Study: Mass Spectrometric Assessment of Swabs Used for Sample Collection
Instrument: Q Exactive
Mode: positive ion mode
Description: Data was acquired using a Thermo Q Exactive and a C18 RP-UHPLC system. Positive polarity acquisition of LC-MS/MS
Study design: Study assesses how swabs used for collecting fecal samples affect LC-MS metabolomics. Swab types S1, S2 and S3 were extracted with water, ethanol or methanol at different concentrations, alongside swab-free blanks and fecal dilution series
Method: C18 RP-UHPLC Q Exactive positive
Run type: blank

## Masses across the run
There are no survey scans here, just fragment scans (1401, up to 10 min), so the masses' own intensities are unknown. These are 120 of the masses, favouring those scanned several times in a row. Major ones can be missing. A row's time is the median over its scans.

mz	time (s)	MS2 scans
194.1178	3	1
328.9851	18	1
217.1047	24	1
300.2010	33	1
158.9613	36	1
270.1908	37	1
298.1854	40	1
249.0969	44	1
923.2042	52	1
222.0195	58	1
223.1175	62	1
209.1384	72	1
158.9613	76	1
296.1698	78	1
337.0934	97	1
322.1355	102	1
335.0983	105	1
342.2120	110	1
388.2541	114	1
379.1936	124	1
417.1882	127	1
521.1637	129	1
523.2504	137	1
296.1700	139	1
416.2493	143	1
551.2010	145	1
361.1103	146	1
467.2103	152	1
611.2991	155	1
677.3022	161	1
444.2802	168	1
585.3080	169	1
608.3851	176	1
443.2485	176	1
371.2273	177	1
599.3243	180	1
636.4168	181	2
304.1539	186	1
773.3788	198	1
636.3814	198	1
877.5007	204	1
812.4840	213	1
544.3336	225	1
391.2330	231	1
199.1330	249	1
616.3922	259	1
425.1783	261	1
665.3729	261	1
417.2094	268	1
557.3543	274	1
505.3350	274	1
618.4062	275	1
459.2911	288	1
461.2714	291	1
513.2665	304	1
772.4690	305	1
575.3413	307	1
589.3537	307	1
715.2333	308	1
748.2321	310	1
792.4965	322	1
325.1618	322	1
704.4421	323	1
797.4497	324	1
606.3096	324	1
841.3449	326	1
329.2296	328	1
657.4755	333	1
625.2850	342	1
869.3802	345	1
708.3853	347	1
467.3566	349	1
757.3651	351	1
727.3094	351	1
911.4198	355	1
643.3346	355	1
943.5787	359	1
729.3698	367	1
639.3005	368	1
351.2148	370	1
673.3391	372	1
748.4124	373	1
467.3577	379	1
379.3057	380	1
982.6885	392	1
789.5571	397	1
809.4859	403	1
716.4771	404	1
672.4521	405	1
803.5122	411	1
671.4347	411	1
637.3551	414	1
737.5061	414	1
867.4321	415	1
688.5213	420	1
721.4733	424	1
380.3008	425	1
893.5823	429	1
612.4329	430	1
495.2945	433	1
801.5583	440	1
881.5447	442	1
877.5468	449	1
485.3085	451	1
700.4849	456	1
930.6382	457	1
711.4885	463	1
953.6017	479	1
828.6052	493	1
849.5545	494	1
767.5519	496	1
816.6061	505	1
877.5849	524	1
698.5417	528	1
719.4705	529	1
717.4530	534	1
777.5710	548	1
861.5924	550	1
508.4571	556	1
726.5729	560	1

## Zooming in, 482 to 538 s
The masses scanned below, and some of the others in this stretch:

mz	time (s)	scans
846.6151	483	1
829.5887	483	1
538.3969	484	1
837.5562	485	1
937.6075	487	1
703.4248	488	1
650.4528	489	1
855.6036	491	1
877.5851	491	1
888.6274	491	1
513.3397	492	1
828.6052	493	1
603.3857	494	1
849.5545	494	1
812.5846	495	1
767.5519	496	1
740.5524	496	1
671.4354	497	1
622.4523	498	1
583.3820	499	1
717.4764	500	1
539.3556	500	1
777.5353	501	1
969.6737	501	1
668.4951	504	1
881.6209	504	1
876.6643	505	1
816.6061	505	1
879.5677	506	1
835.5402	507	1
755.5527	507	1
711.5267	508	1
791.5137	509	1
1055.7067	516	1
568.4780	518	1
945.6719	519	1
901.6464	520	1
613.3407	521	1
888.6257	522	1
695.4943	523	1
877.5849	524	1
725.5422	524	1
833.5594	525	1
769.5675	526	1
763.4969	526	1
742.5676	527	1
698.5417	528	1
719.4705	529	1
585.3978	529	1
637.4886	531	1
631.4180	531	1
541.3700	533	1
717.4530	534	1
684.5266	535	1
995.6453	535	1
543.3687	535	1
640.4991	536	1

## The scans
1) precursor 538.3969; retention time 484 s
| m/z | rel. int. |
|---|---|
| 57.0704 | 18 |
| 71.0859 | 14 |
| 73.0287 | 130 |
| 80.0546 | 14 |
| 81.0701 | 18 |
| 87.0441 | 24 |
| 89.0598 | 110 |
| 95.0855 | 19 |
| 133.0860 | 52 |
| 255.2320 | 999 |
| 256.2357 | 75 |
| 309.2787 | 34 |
Small ions: 89.0598 C4H9O2+, 73.0287 C3H5O2+. Tentative formulas, best first: C27H56NO9+, score 0.12.

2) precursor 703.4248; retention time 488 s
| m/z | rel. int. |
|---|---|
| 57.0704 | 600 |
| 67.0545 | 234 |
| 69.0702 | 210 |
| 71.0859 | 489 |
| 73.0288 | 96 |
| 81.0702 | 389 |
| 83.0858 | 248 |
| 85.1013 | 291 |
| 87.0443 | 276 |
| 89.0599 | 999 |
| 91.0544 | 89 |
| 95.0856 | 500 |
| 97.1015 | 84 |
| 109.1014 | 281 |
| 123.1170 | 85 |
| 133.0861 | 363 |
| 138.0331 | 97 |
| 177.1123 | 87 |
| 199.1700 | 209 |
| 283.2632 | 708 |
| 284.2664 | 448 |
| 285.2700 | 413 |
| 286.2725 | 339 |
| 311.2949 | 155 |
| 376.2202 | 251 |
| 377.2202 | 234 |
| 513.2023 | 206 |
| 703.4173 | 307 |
Small ions: 123.1170 C9H15+, 109.1014 C8H13+, 97.1015 C7H13+, 95.0856 C7H11+, 91.0544 C7H7+, 89.0599 C4H9O2+, 87.0443 C4H7O2+, 85.1013 C6H13+, 83.0858 C6H11+, 81.0702 C6H9+, 73.0288 C3H5O2+, 71.0859 C5H11+, 69.0702 C5H9+, 67.0545 C5H7+, 57.0704 C4H9+.

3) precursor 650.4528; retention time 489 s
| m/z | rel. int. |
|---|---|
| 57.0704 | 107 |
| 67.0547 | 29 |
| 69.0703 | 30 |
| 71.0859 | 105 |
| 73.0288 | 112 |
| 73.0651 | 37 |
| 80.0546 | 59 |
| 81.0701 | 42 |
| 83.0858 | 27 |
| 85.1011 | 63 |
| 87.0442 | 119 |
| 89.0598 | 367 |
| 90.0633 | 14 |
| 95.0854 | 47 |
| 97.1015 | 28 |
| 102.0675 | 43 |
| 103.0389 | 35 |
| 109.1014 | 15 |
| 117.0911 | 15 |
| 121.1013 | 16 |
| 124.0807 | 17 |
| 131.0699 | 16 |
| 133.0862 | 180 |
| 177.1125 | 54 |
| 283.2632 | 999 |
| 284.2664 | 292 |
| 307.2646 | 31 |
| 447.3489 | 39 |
Small ions: 89.0598 C4H9O2+, 87.0442 C4H7O2+, 85.1011 C6H13+, 73.0288 C3H5O2+, 71.0859 C5H11+, 57.0704 C4H9+.

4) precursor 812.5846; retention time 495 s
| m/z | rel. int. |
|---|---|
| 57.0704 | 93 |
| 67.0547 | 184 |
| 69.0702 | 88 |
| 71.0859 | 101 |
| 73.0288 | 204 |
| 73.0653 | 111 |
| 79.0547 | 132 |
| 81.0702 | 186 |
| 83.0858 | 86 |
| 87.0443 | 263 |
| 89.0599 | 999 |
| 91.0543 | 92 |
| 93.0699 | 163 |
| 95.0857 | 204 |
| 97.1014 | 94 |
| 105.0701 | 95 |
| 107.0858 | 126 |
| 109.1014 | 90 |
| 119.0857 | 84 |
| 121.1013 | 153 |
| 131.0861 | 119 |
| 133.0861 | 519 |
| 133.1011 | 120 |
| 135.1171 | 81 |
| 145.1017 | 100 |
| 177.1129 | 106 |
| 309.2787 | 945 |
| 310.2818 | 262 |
Small ions: 145.1017 C11H13+, 135.1171 C10H15+, 131.0861 C10H11+, 121.1013 C9H13+, 119.0857 C9H11+, 109.1014 C8H13+, 107.0858 C8H11+, 105.0701 C8H9+, 97.1014 C7H13+, 95.0857 C7H11+, 93.0699 C7H9+, 91.0543 C7H7+, 89.0599 C4H9O2+, 87.0443 C4H7O2+, 83.0858 C6H11+, 81.0702 C6H9+, 79.0547 C6H7+, 73.0653 C4H9O+, 73.0288 C3H5O2+, 71.0859 C5H11+, 69.0702 C5H9+, 67.0547 C5H7+, 57.0704 C4H9+.

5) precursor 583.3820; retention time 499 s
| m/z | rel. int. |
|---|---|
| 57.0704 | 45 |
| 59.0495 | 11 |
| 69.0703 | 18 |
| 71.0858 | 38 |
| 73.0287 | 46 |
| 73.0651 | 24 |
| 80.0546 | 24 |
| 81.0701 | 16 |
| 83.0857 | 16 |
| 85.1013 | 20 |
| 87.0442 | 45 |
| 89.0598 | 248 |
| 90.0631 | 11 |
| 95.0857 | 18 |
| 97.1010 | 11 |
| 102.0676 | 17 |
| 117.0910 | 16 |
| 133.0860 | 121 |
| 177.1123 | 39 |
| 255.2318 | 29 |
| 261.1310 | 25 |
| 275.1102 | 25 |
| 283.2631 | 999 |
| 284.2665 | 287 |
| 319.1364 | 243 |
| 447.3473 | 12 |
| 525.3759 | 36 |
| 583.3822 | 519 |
Ion C30H56NaO9+, likely [M+Na]+ of C30H56O9; structure open.
Annotated peaks: 583.3822 C30H56NaO9+ precursor; 319.1364 C12H24NaO8+; 283.2631 C18H35O2+; 89.0598 C4H9O2+; 87.0442 C4H7O2+; 73.0287 C3H5O2+; 57.0704 C4H9+
Candidates for C30H56O9 [M+Na]+, with the chance of each: 21% CCCCCCCCC=CCCCCCCCC(=O)OCCOCCOCCOCCOCCOCC(=O)O (in silico); 79% not listed

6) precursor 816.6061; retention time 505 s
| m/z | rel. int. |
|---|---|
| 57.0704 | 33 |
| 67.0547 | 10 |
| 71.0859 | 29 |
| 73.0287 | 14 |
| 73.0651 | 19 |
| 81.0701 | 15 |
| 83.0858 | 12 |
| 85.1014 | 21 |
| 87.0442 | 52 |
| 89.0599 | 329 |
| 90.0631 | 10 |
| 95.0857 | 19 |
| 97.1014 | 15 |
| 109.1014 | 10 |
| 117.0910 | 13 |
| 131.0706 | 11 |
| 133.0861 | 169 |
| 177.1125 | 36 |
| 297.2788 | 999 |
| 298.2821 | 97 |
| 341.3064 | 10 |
Ion C41H86NO14+, likely [M+NH4]+ of C41H82O14; structure open.
Annotated peaks: 297.2788 C19H37O2+; 89.0599 C4H9O2+; 87.0442 C4H7O2+
Candidates for C41H82O14 [M+NH4]+, with the chance of each: 19% CCCCCCCCCCCCCCCCC(=O)OCCOCCOCCOCCOCCOCCOCCOCCOCCOCCOCCOCCO (in silico); 81% not listed

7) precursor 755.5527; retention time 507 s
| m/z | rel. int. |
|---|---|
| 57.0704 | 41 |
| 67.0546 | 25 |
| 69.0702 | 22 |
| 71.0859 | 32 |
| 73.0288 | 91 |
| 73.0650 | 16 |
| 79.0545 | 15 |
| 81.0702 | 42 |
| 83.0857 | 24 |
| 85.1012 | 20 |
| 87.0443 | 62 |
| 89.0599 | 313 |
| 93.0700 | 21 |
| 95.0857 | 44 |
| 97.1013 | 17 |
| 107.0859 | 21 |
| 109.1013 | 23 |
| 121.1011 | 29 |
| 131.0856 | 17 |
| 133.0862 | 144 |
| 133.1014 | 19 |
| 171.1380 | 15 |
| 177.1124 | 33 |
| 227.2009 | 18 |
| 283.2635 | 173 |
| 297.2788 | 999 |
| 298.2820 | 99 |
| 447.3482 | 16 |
Best ion formula, uncertain: C39H79O13+. This ion alone may not settle the call.
Annotated peaks: 297.2788 C19H37O2+; 283.2635 C18H35O2+; 95.0857 C7H11+; 89.0599 C4H9O2+; 87.0443 C4H7O2+; 81.0702 C6H9+; 73.0288 C3H5O2+; 57.0704 C4H9+

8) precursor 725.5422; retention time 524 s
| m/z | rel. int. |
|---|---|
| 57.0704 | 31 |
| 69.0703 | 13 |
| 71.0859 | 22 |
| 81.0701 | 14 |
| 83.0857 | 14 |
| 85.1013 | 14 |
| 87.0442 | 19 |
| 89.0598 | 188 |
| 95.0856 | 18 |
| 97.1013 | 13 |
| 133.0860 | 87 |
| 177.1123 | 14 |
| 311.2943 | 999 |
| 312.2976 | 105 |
Tentatively CCCCCCCCCCCCCCCCCC(=O)OCCOCCOCCOCCOCCOCCOCCOCCOCCOCCO or a related isomer (C38H76O12, [M+H]+).
Annotated peaks: 311.2943 C20H39O2+; 89.0598 C4H9O2+

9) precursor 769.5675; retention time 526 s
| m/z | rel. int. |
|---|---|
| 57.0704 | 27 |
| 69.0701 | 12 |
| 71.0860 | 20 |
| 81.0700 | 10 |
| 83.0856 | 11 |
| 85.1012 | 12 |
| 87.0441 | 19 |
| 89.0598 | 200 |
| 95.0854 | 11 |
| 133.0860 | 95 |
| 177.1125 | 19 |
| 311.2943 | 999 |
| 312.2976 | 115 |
Tentatively CCCCCCCCCCCCCCCCCC(=O)OCCOCCOCCOCCOCCOCCOCCOCCOCCOCCOCCO or a related isomer (C40H80O13, [M+H]+).
Annotated peaks: 311.2943 C20H39O2+; 89.0598 C4H9O2+

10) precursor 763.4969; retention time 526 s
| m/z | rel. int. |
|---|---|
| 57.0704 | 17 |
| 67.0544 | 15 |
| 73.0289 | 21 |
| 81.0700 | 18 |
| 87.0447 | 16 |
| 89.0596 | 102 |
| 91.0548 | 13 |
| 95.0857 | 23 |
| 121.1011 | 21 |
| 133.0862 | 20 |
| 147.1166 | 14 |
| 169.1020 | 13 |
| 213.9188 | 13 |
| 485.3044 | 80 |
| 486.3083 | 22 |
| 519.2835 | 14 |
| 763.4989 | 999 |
Comes out with scan 8, and the two masses fit one molecule, C38H76O12, as [M+H]+ there and [M+K]+ here. Tentatively CCCCCCCCCCCCCCCCCC(=O)OCCOCCOCCOCCOCCOCCOCCOCCOCCOCCO or a related isomer (C38H76O12, [M+K]+). This ion alone may not settle the call.
Annotated peaks: 763.4989 C38H76KO12+ precursor; 169.1020 C13H13+; 147.1166 C11H15+; 121.1011 C9H13+; 95.0857 C7H11+; 91.0548 C7H7+; 89.0596 C4H9O2+; 87.0447 C4H7O2+; 81.0700 C6H9+; 73.0289 C3H5O2+; 67.0544 C5H7+; 57.0704 C4H9+

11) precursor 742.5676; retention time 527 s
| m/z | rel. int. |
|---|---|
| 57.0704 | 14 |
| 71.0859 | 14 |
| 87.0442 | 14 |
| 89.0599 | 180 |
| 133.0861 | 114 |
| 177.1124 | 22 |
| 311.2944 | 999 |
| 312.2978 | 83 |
Appears at about the same time as scan 8, and together they fit one molecule, C38H76O12, as [M+H]+ there and [M+NH4]+ here. Tentatively CCCCCCCCCCCCCCCCCC(=O)OCCOCCOCCOCCOCCOCCOCCOCCOCCOCCO or a related isomer (C38H76O12, [M+NH4]+). Likely class: Fatty Acyls.
Annotated peaks: 311.2944 C20H39O2+; 89.0599 C4H9O2+

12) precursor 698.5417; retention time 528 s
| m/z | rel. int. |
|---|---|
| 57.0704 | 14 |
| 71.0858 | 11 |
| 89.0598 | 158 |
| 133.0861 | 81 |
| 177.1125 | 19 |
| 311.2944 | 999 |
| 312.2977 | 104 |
Likely CCCCCCCCCCCCCCCCCC(=O)OCCOCCOCCOCCOCCOCCOCCOCCOCCO or a close isomer (C36H72O11, [M+NH4]+). Likely class: Fatty Acyls.
Annotated peaks: 311.2944 C20H39O2+; 89.0598 C4H9O2+

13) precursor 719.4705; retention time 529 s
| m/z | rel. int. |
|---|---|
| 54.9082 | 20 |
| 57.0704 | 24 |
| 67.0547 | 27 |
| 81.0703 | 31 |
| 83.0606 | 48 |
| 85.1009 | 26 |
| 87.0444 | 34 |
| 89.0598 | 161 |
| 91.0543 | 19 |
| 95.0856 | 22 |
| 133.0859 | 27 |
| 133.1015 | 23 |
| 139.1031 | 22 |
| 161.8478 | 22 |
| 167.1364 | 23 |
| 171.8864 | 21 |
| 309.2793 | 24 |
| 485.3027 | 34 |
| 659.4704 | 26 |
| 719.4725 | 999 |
Comes out with scan 12, and the two masses fit one molecule, C36H72O11, as [M+NH4]+ there and [M+K]+ here. From this scan alone: Small ions: 95.0856 C7H11+, 91.0543 C7H7+, 89.0598 C4H9O2+, 87.0444 C4H7O2+, 85.1009 C6H13+, 83.0606 C4H7N2+, 81.0703 C6H9+, 67.0547 C5H7+, 57.0704 C4H9+.

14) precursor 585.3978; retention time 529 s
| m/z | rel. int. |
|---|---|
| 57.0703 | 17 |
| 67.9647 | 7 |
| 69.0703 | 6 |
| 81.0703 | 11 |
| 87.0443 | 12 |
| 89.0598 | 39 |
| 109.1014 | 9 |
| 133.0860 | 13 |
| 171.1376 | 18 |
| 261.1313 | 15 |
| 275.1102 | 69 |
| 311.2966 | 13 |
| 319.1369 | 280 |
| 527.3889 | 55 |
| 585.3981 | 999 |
Tentatively CCCCCCCCCCCCCCCCCC(=O)OCCOCCOCCOCCOCCOCC(=O)O or a related isomer (C30H58O9, [M+Na]+). Likely class: Carboxylic acids and derivatives.
Annotated peaks: 585.3981 C30H58NaO9+ precursor; 319.1369 C12H24NaO8+; 275.1102 C10H20NaO7+; 261.1313 C10H22NaO6+; 171.1376 C10H19O2+; 89.0598 C4H9O2+; 87.0443 C4H7O2+; 57.0703 C4H9+

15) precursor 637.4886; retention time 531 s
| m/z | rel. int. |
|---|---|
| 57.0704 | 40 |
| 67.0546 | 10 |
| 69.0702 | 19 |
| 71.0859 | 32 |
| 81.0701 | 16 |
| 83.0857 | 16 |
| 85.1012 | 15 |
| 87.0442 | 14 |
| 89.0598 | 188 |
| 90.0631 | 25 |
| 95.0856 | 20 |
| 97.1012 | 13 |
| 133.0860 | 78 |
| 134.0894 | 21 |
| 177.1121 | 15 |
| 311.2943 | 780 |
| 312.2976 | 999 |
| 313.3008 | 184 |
Composition C34H69O10+; not identified further. Much of the strong signal is not assigned to this ion.

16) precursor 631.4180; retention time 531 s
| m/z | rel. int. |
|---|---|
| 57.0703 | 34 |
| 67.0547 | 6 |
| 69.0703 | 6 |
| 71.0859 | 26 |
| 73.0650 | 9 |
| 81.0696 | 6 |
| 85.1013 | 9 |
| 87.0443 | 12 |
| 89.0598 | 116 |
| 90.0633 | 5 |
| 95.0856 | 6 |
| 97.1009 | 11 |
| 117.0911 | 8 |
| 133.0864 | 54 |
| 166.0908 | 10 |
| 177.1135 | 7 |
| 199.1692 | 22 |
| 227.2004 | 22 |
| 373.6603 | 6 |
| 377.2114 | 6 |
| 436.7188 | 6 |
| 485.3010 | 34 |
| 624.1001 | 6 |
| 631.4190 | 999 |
Tentatively CCCCCCCCCCCCCCCCCC(=O)OCCOCCOCCOCCOCCOCCOCCO or a related isomer (C32H64O9, [M+K]+). This ion alone may not settle the call.
Annotated peaks: 631.4190 C32H64KO9+ precursor; 227.2004 C14H27O2+; 199.1692 C12H23O2+; 117.0911 C6H13O2+; 97.1009 C7H13+; 95.0856 C7H11+; 87.0443 C4H7O2+; 85.1013 C6H13+; 81.0696 C6H9+; 73.0650 C4H9O+; 71.0859 C5H11+; 69.0703 C5H9+; 67.0547 C5H7+; 57.0703 C4H9+

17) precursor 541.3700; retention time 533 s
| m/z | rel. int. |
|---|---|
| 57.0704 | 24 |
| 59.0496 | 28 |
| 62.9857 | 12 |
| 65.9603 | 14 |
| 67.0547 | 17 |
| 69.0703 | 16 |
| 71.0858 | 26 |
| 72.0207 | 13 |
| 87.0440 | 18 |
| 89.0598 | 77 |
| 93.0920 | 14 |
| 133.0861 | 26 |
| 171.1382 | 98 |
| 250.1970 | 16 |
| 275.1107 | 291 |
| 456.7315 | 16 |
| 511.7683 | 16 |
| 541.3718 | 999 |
Tentatively CCCCCCCCCCCCCCCCCC(=O)OCCOCCOCCOCCOCC(=O)O or a related isomer (C28H54O8, [M+Na]+). A better scan would help confirm this.
Annotated peaks: 541.3718 C28H54NaO8+ precursor; 275.1107 C10H20NaO7+; 171.1382 C10H19O2+; 87.0440 C4H7O2+; 71.0858 C5H11+; 69.0703 C5H9+; 67.0547 C5H7+; 59.0496 C3H7O+; 57.0704 C4H9+

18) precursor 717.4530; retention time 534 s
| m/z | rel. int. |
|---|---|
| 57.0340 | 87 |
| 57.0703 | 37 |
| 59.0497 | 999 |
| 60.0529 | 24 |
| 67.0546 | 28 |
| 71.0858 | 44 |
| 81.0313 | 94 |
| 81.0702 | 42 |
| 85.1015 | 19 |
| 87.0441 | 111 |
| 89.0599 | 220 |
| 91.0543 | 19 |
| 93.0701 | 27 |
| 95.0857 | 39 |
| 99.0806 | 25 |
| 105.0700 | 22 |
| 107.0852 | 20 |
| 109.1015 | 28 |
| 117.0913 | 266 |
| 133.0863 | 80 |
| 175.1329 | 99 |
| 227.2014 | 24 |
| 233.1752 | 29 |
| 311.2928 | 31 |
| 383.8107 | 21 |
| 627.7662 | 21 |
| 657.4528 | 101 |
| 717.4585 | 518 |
Small ions: 117.0913 C6H13O2+, 89.0599 C4H9O2+, 87.0441 C4H7O2+, 59.0497 C3H7O+, 57.0340 C3H5O+. Tentative formulas, best first: C39H66NaO10+, score 0.18; C36H65N2O12+, score 0.13.

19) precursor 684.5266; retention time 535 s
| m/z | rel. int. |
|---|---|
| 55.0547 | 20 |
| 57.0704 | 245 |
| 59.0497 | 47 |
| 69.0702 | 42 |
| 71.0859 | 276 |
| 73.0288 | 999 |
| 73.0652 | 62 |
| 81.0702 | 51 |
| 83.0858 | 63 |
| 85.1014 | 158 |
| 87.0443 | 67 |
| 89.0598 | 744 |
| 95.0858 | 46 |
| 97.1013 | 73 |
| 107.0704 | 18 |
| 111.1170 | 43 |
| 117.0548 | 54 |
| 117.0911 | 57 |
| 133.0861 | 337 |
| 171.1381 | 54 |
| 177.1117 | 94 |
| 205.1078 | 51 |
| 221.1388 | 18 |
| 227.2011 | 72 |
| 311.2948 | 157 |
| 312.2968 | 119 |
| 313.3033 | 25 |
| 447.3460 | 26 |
Small ions: 171.1381 C10H19O2+, 117.0911 C6H13O2+, 117.0548 C5H9O3+, 97.1013 C7H13+, 89.0598 C4H9O2+, 87.0443 C4H7O2+, 85.1014 C6H13+, 83.0858 C6H11+, 81.0702 C6H9+, 73.0652 C4H9O+, 73.0288 C3H5O2+, 71.0859 C5H11+, 57.0704 C4H9+. Tentative formulas, best first: C35H74NO11+, score 0.12.

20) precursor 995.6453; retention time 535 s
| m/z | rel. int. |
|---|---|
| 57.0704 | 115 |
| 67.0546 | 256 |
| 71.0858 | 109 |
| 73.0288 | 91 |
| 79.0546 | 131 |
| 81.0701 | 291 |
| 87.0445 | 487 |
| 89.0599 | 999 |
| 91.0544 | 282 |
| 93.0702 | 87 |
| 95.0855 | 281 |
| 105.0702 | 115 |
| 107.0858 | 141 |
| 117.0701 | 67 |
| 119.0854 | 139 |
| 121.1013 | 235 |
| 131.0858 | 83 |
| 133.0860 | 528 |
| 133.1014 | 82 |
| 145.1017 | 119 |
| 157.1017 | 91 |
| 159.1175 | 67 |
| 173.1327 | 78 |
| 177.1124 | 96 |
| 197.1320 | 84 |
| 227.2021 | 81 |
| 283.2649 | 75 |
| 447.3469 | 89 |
Small ions: 173.1327 C13H17+, 159.1175 C12H15+, 157.1017 C12H13+, 145.1017 C11H13+, 131.0858 C10H11+, 121.1013 C9H13+, 119.0854 C9H11+, 117.0701 C9H9+, 107.0858 C8H11+, 105.0702 C8H9+, 95.0855 C7H11+, 93.0702 C7H9+, 91.0544 C7H7+, 89.0599 C4H9O2+, 87.0445 C4H7O2+, 81.0701 C6H9+, 79.0546 C6H7+, 73.0288 C3H5O2+, 71.0858 C5H11+, 67.0546 C5H7+, 57.0704 C4H9+.

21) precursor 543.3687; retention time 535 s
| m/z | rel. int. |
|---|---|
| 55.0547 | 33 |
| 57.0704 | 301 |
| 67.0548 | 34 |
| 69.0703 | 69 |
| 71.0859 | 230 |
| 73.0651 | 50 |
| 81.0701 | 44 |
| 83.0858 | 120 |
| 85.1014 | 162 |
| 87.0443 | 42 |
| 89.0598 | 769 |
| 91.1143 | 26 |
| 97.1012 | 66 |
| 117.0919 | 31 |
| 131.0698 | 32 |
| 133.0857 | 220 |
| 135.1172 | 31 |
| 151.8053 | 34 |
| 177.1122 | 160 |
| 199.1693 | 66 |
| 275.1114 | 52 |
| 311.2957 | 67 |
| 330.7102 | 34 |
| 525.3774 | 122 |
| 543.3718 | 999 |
Small ions: 97.1012 C7H13+, 89.0598 C4H9O2+, 87.0443 C4H7O2+, 85.1014 C6H13+, 83.0858 C6H11+, 81.0701 C6H9+, 73.0651 C4H9O+, 71.0859 C5H11+, 69.0703 C5H9+, 57.0704 C4H9+.

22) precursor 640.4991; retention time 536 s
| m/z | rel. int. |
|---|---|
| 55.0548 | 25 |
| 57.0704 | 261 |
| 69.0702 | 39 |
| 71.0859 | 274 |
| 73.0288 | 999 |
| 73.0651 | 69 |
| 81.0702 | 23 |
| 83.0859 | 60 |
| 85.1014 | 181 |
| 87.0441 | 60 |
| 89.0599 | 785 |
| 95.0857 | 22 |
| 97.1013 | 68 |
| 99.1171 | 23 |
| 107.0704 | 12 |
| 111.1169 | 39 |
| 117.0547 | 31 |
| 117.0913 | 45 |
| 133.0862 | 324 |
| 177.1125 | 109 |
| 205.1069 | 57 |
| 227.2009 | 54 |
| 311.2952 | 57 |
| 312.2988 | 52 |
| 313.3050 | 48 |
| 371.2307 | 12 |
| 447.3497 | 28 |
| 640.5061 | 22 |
Small ions: 97.1013 C7H13+, 89.0599 C4H9O2+, 87.0441 C4H7O2+, 85.1014 C6H13+, 83.0859 C6H11+, 73.0651 C4H9O+, 73.0288 C3H5O2+, 71.0859 C5H11+, 57.0704 C4H9+. Tentative formulas, best first: C33H70NO10+, score 0.34.

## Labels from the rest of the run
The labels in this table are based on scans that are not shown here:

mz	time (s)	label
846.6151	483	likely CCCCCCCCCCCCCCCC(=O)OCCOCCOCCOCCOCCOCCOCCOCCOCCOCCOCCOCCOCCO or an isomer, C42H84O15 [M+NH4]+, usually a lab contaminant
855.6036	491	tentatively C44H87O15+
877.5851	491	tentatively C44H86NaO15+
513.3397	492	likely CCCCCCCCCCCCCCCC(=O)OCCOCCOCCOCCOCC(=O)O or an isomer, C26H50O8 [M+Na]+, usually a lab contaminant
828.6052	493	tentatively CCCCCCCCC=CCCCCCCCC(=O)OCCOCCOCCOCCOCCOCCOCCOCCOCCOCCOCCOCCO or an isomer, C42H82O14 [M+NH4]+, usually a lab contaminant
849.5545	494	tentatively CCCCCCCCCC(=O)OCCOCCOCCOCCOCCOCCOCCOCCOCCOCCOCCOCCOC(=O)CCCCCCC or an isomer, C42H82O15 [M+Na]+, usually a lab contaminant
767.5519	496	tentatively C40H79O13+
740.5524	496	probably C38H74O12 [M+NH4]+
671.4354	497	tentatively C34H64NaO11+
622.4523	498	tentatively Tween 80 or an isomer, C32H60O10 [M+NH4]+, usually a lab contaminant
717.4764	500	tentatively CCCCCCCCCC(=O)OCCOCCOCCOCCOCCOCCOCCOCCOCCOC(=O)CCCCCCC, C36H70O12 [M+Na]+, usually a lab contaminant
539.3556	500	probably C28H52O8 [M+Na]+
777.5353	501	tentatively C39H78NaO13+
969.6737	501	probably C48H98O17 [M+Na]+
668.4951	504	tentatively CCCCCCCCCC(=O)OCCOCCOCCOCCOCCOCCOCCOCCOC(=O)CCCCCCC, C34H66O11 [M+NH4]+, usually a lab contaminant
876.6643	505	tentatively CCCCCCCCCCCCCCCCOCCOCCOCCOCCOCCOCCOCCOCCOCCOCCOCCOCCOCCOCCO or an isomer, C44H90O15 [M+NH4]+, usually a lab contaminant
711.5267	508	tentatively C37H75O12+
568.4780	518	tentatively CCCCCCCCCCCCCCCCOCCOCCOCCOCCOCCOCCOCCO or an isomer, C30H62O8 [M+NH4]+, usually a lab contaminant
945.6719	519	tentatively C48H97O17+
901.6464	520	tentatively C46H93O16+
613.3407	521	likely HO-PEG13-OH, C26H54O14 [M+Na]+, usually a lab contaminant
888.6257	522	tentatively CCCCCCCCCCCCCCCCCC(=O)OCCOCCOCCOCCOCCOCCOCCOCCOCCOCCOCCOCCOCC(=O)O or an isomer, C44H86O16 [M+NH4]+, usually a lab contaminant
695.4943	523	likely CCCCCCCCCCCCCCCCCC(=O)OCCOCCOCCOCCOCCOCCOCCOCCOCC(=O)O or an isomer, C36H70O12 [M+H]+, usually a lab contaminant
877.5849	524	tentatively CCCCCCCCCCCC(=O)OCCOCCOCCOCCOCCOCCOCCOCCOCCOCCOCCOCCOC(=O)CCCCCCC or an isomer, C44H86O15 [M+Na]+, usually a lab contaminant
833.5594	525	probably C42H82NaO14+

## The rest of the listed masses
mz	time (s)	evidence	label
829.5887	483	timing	probably [M+H]+ of the molecule that gives 846.6151 (C42H84O15), usually a lab contaminant
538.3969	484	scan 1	unlabelled
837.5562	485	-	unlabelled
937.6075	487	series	likely an ethoxylated polymer, one of a series with steps of C2H4O
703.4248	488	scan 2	unlabelled
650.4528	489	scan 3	unlabelled
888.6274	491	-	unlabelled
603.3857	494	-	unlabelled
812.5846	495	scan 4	unlabelled
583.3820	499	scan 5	probably C30H56O9 [M+Na]+
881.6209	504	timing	probably [M+Na]+ of the molecule that gives 876.6643 (C44H90O15), usually a lab contaminant
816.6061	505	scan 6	probably C41H82O14 [M+NH4]+
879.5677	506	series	likely an ethoxylated polymer, one of a series with steps of C2H4O
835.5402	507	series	likely an ethoxylated polymer, one of a series with steps of C2H4O
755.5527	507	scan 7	tentatively C39H79O13+
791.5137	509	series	likely an ethoxylated polymer, one of a series with steps of C2H4O
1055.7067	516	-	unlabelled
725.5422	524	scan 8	tentatively CCCCCCCCCCCCCCCCCC(=O)OCCOCCOCCOCCOCCOCCOCCOCCOCCOCCO or an isomer, C38H76O12 [M+H]+, usually a lab contaminant
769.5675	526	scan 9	tentatively CCCCCCCCCCCCCCCCCC(=O)OCCOCCOCCOCCOCCOCCOCCOCCOCCOCCOCCO or an isomer, C40H80O13 [M+H]+, usually a lab contaminant
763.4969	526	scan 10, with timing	probably [M+K]+ of the molecule that gives 725.5422 (C38H76O12), usually a lab contaminant
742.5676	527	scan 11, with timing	probably [M+NH4]+ of the molecule that gives 725.5422 (C38H76O12), usually a lab contaminant
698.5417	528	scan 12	likely CCCCCCCCCCCCCCCCCC(=O)OCCOCCOCCOCCOCCOCCOCCOCCOCCO or an isomer, C36H72O11 [M+NH4]+, usually a lab contaminant
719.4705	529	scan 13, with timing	probably [M+K]+ of the molecule that gives 698.5417 (C36H72O11), usually a lab contaminant
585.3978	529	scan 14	tentatively CCCCCCCCCCCCCCCCCC(=O)OCCOCCOCCOCCOCCOCC(=O)O or an isomer, C30H58O9 [M+Na]+, usually a lab contaminant
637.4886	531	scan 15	probably C34H69O10+ (the spectrum may be mixed)
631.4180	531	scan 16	tentatively CCCCCCCCCCCCCCCCCC(=O)OCCOCCOCCOCCOCCOCCOCCO or an isomer, C32H64O9 [M+K]+, usually a lab contaminant
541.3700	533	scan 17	tentatively CCCCCCCCCCCCCCCCCC(=O)OCCOCCOCCOCCOCC(=O)O or an isomer, C28H54O8 [M+Na]+, usually a lab contaminant
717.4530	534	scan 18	unlabelled
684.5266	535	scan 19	unlabelled
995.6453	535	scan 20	unlabelled
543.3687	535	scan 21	unlabelled
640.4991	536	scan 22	unlabelled

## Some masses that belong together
- At 483 s, 2 masses probably come from one molecule, likely CCCCCCCCCCCCCCCC(=O)OCCOCCOCCOCCOCCOCCOCCOCCOCCOCCOCCOCCOCCO or an isomer (C42H84O15), usually a lab contaminant: 846.6151 [M+NH4]+ and 829.5887 [M+H]+.
- At 505 s, 2 masses probably come from one molecule, tentatively CCCCCCCCCCCCCCCCOCCOCCOCCOCCOCCOCCOCCOCCOCCOCCOCCOCCOCCOCCO or an isomer (C44H90O15), usually a lab contaminant: 876.6643 [M+NH4]+ and 881.6209 [M+Na]+.
- At 524 s, 3 masses probably come from one molecule, tentatively CCCCCCCCCCCCCCCCCC(=O)OCCOCCOCCOCCOCCOCCOCCOCCOCCOCCO or an isomer (C38H76O12), usually a lab contaminant: 725.5422 [M+H]+, 742.5676 [M+NH4]+ and 763.4969 [M+K]+.
- At 528 s, 2 masses probably come from one molecule, likely CCCCCCCCCCCCCCCCCC(=O)OCCOCCOCCOCCOCCOCCOCCOCCOCCO or an isomer (C36H72O11), usually a lab contaminant: 698.5417 [M+NH4]+ and 719.4705 [M+K]+.